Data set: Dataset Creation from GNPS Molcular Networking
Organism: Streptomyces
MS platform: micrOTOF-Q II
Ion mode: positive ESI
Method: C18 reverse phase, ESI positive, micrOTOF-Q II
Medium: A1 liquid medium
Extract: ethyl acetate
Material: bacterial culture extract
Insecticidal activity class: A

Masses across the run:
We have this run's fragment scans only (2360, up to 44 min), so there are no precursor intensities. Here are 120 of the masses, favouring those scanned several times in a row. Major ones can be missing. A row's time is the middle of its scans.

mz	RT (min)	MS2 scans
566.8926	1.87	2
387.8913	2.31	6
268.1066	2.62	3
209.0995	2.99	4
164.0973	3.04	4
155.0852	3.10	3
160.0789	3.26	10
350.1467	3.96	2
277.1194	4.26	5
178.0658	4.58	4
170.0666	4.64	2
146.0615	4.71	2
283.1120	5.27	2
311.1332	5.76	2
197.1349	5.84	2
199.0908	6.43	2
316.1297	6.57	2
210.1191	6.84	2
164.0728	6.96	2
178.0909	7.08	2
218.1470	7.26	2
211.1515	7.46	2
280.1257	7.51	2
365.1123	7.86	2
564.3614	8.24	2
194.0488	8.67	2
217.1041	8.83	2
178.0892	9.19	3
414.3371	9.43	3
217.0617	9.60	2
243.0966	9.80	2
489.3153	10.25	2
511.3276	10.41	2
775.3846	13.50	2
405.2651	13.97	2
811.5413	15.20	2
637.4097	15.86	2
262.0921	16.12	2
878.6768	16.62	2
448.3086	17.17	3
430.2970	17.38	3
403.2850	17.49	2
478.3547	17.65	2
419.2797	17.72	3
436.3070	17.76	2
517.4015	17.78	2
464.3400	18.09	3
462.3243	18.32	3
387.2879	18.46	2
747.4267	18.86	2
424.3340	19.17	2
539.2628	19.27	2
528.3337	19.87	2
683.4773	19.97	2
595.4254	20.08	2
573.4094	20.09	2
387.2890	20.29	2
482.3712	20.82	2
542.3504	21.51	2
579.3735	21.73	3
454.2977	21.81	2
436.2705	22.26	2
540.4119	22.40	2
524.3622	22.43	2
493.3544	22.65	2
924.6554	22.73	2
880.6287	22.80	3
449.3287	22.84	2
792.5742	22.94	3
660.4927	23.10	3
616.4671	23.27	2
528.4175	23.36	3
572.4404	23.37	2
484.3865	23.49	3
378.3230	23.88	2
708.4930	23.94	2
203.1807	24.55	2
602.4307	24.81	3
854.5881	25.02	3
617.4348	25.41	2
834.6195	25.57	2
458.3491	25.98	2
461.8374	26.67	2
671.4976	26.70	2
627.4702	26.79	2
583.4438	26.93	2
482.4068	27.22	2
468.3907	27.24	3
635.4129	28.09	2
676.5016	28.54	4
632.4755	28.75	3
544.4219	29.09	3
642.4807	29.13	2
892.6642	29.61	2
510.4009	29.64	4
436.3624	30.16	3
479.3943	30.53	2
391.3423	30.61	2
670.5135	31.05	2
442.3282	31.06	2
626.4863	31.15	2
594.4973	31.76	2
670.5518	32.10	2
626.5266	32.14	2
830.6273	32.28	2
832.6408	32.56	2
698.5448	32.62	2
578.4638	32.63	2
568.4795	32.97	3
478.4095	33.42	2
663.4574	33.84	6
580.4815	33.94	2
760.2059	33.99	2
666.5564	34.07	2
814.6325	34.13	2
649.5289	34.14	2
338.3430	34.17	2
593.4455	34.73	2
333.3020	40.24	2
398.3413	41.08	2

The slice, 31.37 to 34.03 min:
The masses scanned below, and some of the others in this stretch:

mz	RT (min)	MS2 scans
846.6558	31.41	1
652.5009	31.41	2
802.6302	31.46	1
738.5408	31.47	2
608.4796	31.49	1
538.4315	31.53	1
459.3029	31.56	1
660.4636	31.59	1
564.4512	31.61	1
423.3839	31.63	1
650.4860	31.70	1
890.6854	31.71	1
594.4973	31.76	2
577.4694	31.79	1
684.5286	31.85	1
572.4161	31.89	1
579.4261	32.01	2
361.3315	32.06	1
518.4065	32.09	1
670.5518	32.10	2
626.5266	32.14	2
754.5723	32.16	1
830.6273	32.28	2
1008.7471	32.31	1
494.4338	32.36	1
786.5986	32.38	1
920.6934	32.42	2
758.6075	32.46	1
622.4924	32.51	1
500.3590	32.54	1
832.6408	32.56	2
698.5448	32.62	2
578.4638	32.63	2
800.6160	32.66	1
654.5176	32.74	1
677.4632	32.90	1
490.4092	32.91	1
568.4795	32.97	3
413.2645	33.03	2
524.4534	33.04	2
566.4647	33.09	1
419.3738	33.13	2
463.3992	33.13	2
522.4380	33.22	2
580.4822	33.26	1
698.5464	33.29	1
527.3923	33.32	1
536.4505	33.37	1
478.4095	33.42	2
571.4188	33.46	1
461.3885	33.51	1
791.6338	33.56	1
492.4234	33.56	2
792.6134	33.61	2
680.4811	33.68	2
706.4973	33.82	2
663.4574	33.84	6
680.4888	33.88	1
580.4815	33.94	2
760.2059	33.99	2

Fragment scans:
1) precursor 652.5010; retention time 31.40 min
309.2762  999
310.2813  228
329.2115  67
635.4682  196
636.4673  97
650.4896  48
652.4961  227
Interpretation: [M+NH4]+ of C34H66O10; a weak lead is CCCCCCCCC=CCCCCCCCC(=O)OCCOCCOCCOCCOCCOCCOCCOCCO or something close to it. Confidence 0.59.
Peak formulas, by exact mass:
  309.2762: C20H37O2+
  329.2115: C21H29O3+
  635.4682: C34H67O10+ (loss of NH3)
  636.4673: C33H66NO10+ (loss of CH4)
  652.4961: C34H70NO10+ precursor

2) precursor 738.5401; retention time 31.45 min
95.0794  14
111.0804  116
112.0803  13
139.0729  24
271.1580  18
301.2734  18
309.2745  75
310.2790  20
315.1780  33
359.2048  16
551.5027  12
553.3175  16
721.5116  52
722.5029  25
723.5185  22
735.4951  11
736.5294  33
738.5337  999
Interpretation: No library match. Tentative formulas, best first: C42H77NO7P+, score 0.13. Neutral losses: NH3 to 721.5116.

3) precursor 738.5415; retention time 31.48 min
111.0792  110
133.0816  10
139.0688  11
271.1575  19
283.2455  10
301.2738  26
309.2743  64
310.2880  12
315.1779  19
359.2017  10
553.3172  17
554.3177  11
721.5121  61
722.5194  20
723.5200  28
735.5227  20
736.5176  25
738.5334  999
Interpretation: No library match. Tentative formulas, best first: C44H72N3O6+, score 0.12. Neutral losses: NH3 to 721.5121.

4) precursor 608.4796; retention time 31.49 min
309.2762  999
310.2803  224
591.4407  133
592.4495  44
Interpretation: C32H66NO9+; most likely C32H62O9 as [M+NH4]+. No structure assigned. Confidence 0.96.
Peak formulas, by exact mass:
  309.2762: C20H37O2+
  591.4407: C32H63O9+ (loss of NH3)
Structure candidates for C32H62O9 [M+NH4]+, most likely first:
  CCCCCCCCC=CCCCCCCCC(=O)OCCOCCOCCOCCOCCOCCOCCO (in silico) 0.16
  other 0.84

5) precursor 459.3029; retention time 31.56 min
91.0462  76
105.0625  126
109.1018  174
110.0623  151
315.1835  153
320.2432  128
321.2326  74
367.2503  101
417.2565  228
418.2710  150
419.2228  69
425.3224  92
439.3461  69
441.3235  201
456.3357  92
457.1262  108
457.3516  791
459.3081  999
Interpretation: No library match. Formula: undetermined. Low-mass fragments fit 109.1018 C8H13+.

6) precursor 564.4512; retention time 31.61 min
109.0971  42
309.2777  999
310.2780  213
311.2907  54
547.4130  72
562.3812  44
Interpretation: [M+NH4]+ of C30H58O8; probably CCCCCCCCC=CCCCCCCCC(=O)OCCOCCOCCOCCOCCOCCO or a near isomer. Confidence 0.71.
Peak formulas, by exact mass:
  309.2777: C20H37O2+
  311.2907: C20H39O2+
  547.4130: C30H59O8+ (loss of NH3)

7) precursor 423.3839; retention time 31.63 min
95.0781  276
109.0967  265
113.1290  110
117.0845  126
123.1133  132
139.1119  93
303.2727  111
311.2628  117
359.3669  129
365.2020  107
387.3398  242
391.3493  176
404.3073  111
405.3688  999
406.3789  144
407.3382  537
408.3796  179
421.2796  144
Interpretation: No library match. Formula: undetermined. Neutral losses: H2O to 405.3688, CH2O2 + H2O to 359.3669.

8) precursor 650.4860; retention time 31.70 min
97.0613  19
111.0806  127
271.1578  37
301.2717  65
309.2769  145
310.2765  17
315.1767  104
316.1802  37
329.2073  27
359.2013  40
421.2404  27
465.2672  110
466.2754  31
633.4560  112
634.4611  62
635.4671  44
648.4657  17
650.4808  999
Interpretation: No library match. Formula: undetermined. Neutral losses: NH3 to 633.4560.

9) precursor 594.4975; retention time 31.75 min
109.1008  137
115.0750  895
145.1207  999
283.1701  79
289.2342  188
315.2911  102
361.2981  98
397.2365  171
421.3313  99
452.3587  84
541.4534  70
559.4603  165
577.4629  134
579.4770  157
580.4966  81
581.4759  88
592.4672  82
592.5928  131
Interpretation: C32H68NO8+; most likely C32H64O8 as [M+NH4]+. No structure assigned. Confidence 0.85. Likely class: Organooxygen compounds. This scan alone may not settle the call.
Peak formulas, by exact mass:
  109.1008: C8H13+
  115.0750: C6H11O2+
  145.1207: C8H17O2+
  289.2342: C16H33O4+
  452.3587: C23H50NO7+
  559.4603: C32H63O7+ (loss of H2O + NH3)
  577.4629: C32H65O8+ (loss of NH3)
Structure candidates for C32H64O8 [M+NH4]+, most likely first:
  1,6,11,16,21,26,31,36-octaoxacyclotetracontane, C1CCOCCCCOCCCCOCCCCOCCCCOCCCCOCCCCOCCCCOC1 0.34
  other 0.66

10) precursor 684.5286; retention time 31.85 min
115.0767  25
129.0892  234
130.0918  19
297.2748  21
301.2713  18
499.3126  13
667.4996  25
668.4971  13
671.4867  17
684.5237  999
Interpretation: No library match. Tentative formulas, best first: C35H74NO11+, score 0.37. Neutral losses: NH3 to 667.4996.

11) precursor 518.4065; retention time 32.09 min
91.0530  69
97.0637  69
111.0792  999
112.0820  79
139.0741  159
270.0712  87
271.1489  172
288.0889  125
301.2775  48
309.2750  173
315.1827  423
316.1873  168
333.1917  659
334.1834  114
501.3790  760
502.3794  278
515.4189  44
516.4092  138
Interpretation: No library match. Tentative formulas, best first: C28H56NO7+, score 0.67. Top candidate: [M+NH4]+ of C28H52O7. Assuming C28H56NO7+: peaks explained: 501.3790 C28H53O7+, 334.1834 C15H28NO7+, 333.1917 C16H29O7+, 309.2750 C20H37O2+, 139.0741 C8H11O2+, 111.0792 C7H11O+, 97.0637 C6H9O+, 91.0530 C7H7+. Neutral losses: NH3 to 501.3790.

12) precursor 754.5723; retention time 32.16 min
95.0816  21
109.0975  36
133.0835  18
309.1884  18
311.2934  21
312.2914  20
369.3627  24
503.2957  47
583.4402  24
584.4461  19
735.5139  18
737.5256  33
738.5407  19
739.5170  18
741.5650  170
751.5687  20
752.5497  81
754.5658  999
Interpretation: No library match. Tentative formulas, best first: C41H82NNaO7P+, score 0.14.

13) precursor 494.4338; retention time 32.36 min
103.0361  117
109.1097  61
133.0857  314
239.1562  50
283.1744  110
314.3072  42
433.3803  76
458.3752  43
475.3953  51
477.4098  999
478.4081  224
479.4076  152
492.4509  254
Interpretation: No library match. Tentative formulas, best first: C27H61NO4P+, score 0.57. Assuming C27H61NO4P+: assigned product ions: 477.4098 C27H58O4P+, 433.3803 C25H54O3P+.

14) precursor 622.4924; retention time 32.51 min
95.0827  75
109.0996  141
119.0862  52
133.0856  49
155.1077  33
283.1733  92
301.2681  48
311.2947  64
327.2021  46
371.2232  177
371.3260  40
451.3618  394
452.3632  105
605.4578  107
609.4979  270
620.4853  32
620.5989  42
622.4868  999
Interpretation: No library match. Formula: undetermined. Neutral losses: NH3 to 605.4578. Low-mass fragments fit 155.1077 C9H15O2+.

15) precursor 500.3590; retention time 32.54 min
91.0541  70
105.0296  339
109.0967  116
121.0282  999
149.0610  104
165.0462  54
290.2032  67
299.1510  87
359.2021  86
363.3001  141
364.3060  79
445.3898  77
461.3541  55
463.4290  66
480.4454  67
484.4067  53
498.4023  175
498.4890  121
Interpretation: Best ion formula, uncertain: C27H50NO7+. Confidence 0.57.
Peak formulas, by exact mass:
  91.0541: C7H7+
  121.0282: C7H5O2+
  359.2021: C18H31O7+
  364.3060: C19H42NO5+

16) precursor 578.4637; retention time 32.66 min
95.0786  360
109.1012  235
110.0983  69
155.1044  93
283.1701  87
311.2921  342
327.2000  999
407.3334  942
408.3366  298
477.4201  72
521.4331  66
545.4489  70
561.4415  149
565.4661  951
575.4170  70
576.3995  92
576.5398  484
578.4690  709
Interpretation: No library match. Formula: undetermined. Low-mass fragments fit 109.1012 C8H13+.

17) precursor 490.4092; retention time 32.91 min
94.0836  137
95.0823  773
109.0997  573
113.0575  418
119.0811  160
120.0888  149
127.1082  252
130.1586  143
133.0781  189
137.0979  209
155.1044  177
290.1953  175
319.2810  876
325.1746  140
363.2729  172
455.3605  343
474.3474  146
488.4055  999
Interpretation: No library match. Formula: undetermined. Low-mass fragments fit 130.1586 C8H20N+.

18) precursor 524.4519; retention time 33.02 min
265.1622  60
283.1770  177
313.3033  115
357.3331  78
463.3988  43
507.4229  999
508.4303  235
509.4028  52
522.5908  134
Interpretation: C28H62NO7+; most likely C28H58O7 as [M+NH4]+. No structure assigned. This scan alone may not settle the call. Confidence 0.93.
Peak formulas, by exact mass:
  265.1622: C12H25O6+
  463.3988: C26H55O6+ (loss of C2H7NO)
  507.4229: C28H59O7+ (loss of NH3)
Structure candidates for C28H58O7 [M+NH4]+, most likely first:
  CCCCCCCCCCCCCCCCOCCOCCOCCOCCOCCOCCO 0.47
  other 0.53

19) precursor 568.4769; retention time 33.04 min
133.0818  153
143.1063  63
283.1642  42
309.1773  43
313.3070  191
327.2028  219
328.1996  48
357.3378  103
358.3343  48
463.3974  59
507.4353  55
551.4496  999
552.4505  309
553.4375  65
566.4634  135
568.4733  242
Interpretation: C30H66NO8+; most likely C30H62O8 as [M+NH4]+. No structure assigned. Confidence 0.95. Likely class: Organooxygen compounds.
Peak formulas, by exact mass:
  143.1063: C8H15O2+
  327.2028: C14H31O8+
  463.3974: C26H55O6+
  551.4496: C30H63O8+ (loss of NH3)
  568.4733: C30H66NO8+ precursor
Structure candidates for C30H62O8 [M+NH4]+, most likely first:
  CCCCCCCCCCCCCCCCOCCOCCOCCOCCOCCOCCOCCO 0.52
  CCCCCCCCC(CCCCCC)COCCOCCOCCOCCOCCOCCOCCO 0.04
  other 0.44

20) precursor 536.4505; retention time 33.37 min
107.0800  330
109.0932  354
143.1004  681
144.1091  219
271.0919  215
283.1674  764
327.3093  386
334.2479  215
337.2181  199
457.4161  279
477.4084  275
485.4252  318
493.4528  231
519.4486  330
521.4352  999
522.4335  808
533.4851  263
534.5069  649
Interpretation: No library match. Formula: undetermined.

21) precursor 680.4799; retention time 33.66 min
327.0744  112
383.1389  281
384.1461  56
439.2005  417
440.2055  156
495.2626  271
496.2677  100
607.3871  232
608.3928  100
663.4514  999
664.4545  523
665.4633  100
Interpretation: [M+NH4]+ of C42H63O4P, probably Tris(2,4-di-tert-butylphenyl)phosphate, CC(C)(C)c1ccc(OP(=O)(Oc2ccc(C(C)(C)C)cc2C(C)(C)C)Oc2ccc(C(C)(C)C)cc2C(C)(C)C)c(C(C)(C)C)c1. Confidence 0.82. Likely class: Organic phosphoric acids and derivatives.
Peak formulas, by exact mass:
  327.0744: C18H16O4P+
  383.1389: C22H24O4P+
  439.2005: C26H32O4P+
  495.2626: C30H40O4P+
  607.3871: C38H56O4P+ (loss of C4H11N)
  663.4514: C42H64O4P+ (loss of NH3)
Structure candidates for C42H63O4P [M+NH4]+, most likely first:
  Tris(2,4-di-tert-butylphenyl)phosphate, CC(C)(C)c1ccc(OP(=O)(Oc2ccc(C(C)(C)C)cc2C(C)(C)C)Oc2ccc(C(C)(C)C)cc2C(C)(C)C)c(C(C)(C)C)c1 0.82
  other 0.18

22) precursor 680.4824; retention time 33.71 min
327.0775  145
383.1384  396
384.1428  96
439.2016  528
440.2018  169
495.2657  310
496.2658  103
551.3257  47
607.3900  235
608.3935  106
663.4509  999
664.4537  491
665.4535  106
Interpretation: [M+NH4]+ of C42H63O4P, probably Tris(2,4-di-tert-butylphenyl)phosphate, CC(C)(C)c1ccc(OP(=O)(Oc2ccc(C(C)(C)C)cc2C(C)(C)C)Oc2ccc(C(C)(C)C)cc2C(C)(C)C)c(C(C)(C)C)c1. Confidence 0.83. Likely class: Organic phosphoric acids and derivatives.
Peak formulas, by exact mass:
  383.1384: C22H24O4P+
  439.2016: C26H32O4P+
  495.2657: C30H40O4P+
  551.3257: C34H48O4P+
  607.3900: C38H56O4P+ (loss of C4H11N)
  663.4509: C42H64O4P+ (loss of NH3)
Structure candidates for C42H63O4P [M+NH4]+, most likely first:
  Tris(2,4-di-tert-butylphenyl)phosphate, CC(C)(C)c1ccc(OP(=O)(Oc2ccc(C(C)(C)C)cc2C(C)(C)C)Oc2ccc(C(C)(C)C)cc2C(C)(C)C)c(C(C)(C)C)c1 0.83
  other 0.17

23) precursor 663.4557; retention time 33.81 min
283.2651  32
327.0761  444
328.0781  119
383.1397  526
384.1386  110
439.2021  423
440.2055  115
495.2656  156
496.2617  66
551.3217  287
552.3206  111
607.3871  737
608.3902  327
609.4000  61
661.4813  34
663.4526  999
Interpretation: [M+H]+ of C42H63O4P. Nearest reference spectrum Tris(2,4-di-tert-butylphenyl)phosphate, CC(C)(C)c1ccc(OP(=O)(Oc2ccc(C(C)(C)C)cc2C(C)(C)C)Oc2ccc(C(C)(C)C)cc2C(C)(C)C)c(C(C)(C)C)c1; the fit is partial, so an isomer is as likely.
Peak formulas, by exact mass:
  383.1397: C22H24O4P+
  439.2021: C26H32O4P+
  495.2656: C30H40O4P+
  607.3871: C38H56O4P+ (loss of C4H8)
  609.4000: C38H58O4P+ (loss of C4H6)
  663.4526: C42H64O4P+ precursor

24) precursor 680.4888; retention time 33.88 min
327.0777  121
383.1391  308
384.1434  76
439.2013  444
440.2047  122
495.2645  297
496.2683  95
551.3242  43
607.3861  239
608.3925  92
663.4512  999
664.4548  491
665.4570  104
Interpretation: Elutes with scan 23, and together they fit one molecule, C42H63O4P, as [M+H]+ there and [M+NH4]+ here. [M+NH4]+ of C42H63O4P, probably Tris(2,4-di-tert-butylphenyl)phosphate, CC(C)(C)c1ccc(OP(=O)(Oc2ccc(C(C)(C)C)cc2C(C)(C)C)Oc2ccc(C(C)(C)C)cc2C(C)(C)C)c(C(C)(C)C)c1. Confidence 0.83. Likely class: Organic phosphoric acids and derivatives.
Peak formulas, by exact mass:
  383.1391: C22H24O4P+
  439.2013: C26H32O4P+
  495.2645: C30H40O4P+
  551.3242: C34H48O4P+
  607.3861: C38H56O4P+ (loss of C4H11N)
  663.4512: C42H64O4P+ (loss of NH3)
Structure candidates for C42H63O4P [M+NH4]+, most likely first:
  Tris(2,4-di-tert-butylphenyl)phosphate, CC(C)(C)c1ccc(OP(=O)(Oc2ccc(C(C)(C)C)cc2C(C)(C)C)Oc2ccc(C(C)(C)C)cc2C(C)(C)C)c(C(C)(C)C)c1 0.83
  other 0.17

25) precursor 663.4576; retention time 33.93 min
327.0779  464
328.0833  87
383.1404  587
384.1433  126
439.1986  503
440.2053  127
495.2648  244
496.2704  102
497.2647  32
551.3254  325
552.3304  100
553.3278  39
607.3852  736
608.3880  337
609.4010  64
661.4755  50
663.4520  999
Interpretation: Elutes with scan 24, and the two masses fit one molecule, C42H63O4P, as [M+NH4]+ there and [M+H]+ here. That would make the ion C42H64O4P+.
Peak formulas, by exact mass:
  383.1404: C22H24O4P+
  439.1986: C26H32O4P+
  495.2648: C30H40O4P+
  551.3254: C34H48O4P+
  607.3852: C38H56O4P+ (loss of C4H8)
  609.4010: C38H58O4P+ (loss of C4H6)
  663.4520: C42H64O4P+ precursor

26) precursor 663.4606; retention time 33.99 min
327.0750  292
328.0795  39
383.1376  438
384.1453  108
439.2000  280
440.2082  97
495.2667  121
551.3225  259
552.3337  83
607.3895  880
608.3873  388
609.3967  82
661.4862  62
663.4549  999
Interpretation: Elutes with scan 24, and the two masses fit one molecule, C42H63O4P, as [M+NH4]+ there and [M+H]+ here. [M+H]+ of C42H63O4P, probably Tris(2,4-di-tert-butylphenyl)phosphate, CC(C)(C)c1ccc(OP(=O)(Oc2ccc(C(C)(C)C)cc2C(C)(C)C)Oc2ccc(C(C)(C)C)cc2C(C)(C)C)c(C(C)(C)C)c1. Confidence 0.76. Likely class: Organic phosphoric acids and derivatives.
Peak formulas, by exact mass:
  327.0750: C18H16O4P+
  383.1376: C22H24O4P+
  439.2000: C26H32O4P+
  495.2667: C30H40O4P+
  551.3225: C34H48O4P+
  607.3895: C38H56O4P+ (loss of C4H8)
  663.4549: C42H64O4P+ precursor
Structure candidates for C42H63O4P [M+H]+, most likely first:
  Tris(2,4-di-tert-butylphenyl)phosphate, CC(C)(C)c1ccc(OP(=O)(Oc2ccc(C(C)(C)C)cc2C(C)(C)C)Oc2ccc(C(C)(C)C)cc2C(C)(C)C)c(C(C)(C)C)c1 0.76
  other 0.24

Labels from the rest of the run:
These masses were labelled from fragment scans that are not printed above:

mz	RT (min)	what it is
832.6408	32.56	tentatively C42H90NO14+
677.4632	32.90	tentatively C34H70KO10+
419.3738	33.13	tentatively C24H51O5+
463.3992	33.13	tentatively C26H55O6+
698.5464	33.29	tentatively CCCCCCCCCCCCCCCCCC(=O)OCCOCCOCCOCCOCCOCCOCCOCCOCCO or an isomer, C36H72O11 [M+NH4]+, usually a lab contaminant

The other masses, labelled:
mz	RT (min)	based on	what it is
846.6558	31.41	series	probably an ethoxylated polymer, in a series with steps of C2H4O
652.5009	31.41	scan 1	tentatively CCCCCCCCC=CCCCCCCCC(=O)OCCOCCOCCOCCOCCOCCOCCOCCO or an isomer, C34H66O10 [M+NH4]+, usually a lab contaminant
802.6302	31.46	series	probably an ethoxylated polymer, in a series with steps of C2H4O
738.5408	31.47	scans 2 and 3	unlabelled
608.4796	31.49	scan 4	probably C32H62O9 [M+NH4]+
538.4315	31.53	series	probably an ethoxylated polymer, in a series with steps of C2H4O
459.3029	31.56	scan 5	unlabelled
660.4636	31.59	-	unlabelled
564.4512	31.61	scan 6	likely CCCCCCCCC=CCCCCCCCC(=O)OCCOCCOCCOCCOCCOCCO or an isomer, C30H58O8 [M+NH4]+, usually a lab contaminant
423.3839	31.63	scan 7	unlabelled
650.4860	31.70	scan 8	unlabelled
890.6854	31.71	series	probably an ethoxylated polymer, in a series with steps of C2H4O
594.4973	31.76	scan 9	probably C32H64O8 [M+NH4]+
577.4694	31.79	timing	probably [M+H]+ of the molecule that gives 594.4973 (C32H64O8)
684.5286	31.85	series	probably an ethoxylated polymer, in a series with steps of C2H4O
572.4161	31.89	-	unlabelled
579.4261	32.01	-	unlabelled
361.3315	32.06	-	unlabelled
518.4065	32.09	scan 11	unlabelled
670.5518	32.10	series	probably an ethoxylated polymer, in a series with steps of C2H4O
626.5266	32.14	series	probably an ethoxylated polymer, in a series with steps of C2H4O
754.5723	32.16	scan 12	unlabelled
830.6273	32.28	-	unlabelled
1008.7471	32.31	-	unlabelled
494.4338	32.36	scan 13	unlabelled
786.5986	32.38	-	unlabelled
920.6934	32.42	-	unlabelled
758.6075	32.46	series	probably an ethoxylated polymer, in a series with steps of C2H4O
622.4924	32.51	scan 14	unlabelled
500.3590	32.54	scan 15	tentatively C27H50NO7+
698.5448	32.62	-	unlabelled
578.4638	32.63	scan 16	unlabelled
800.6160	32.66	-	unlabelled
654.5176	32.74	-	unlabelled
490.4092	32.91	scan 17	unlabelled
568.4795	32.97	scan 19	probably C30H62O8 [M+NH4]+, in a PEG-type series, so probably a contaminant
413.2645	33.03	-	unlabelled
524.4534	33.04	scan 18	probably C28H58O7 [M+NH4]+, in a PEG-type series, so probably a contaminant
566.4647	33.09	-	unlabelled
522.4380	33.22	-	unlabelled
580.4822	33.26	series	probably an ethoxylated polymer, in a series with steps of C2H4O
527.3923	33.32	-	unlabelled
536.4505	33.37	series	probably an ethoxylated polymer, in a series with steps of C2H4O
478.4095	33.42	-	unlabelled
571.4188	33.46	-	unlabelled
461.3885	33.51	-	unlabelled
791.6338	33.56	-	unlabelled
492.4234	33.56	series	probably an ethoxylated polymer, in a series with steps of C2H4O
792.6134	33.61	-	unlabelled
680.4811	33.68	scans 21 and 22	likely Tris(2,4-di-tert-butylphenyl)phosphate, C42H63O4P [M+NH4]+, usually a lab contaminant
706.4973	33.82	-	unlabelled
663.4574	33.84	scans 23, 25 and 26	likely Tris(2,4-di-tert-butylphenyl)phosphate, C42H63O4P [M+H]+, usually a lab contaminant
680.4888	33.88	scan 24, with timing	probably [M+NH4]+ of the molecule that gives 663.4574 (likely Tris(2,4-di-tert-butylphenyl)phosphate), usually a lab contaminant
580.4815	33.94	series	probably an ethoxylated polymer, in a series with steps of C2H4O
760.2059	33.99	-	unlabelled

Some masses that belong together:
- At 31.76 min, 2 masses probably come from one molecule, C32H64O8: 594.4973 [M+NH4]+ and 577.4694 [M+H]+.
- At 33.84 min, 2 masses probably come from one molecule, likely Tris(2,4-di-tert-butylphenyl)phosphate (C42H63O4P), usually a lab contaminant: 663.4574 [M+H]+ and 680.4888 [M+NH4]+.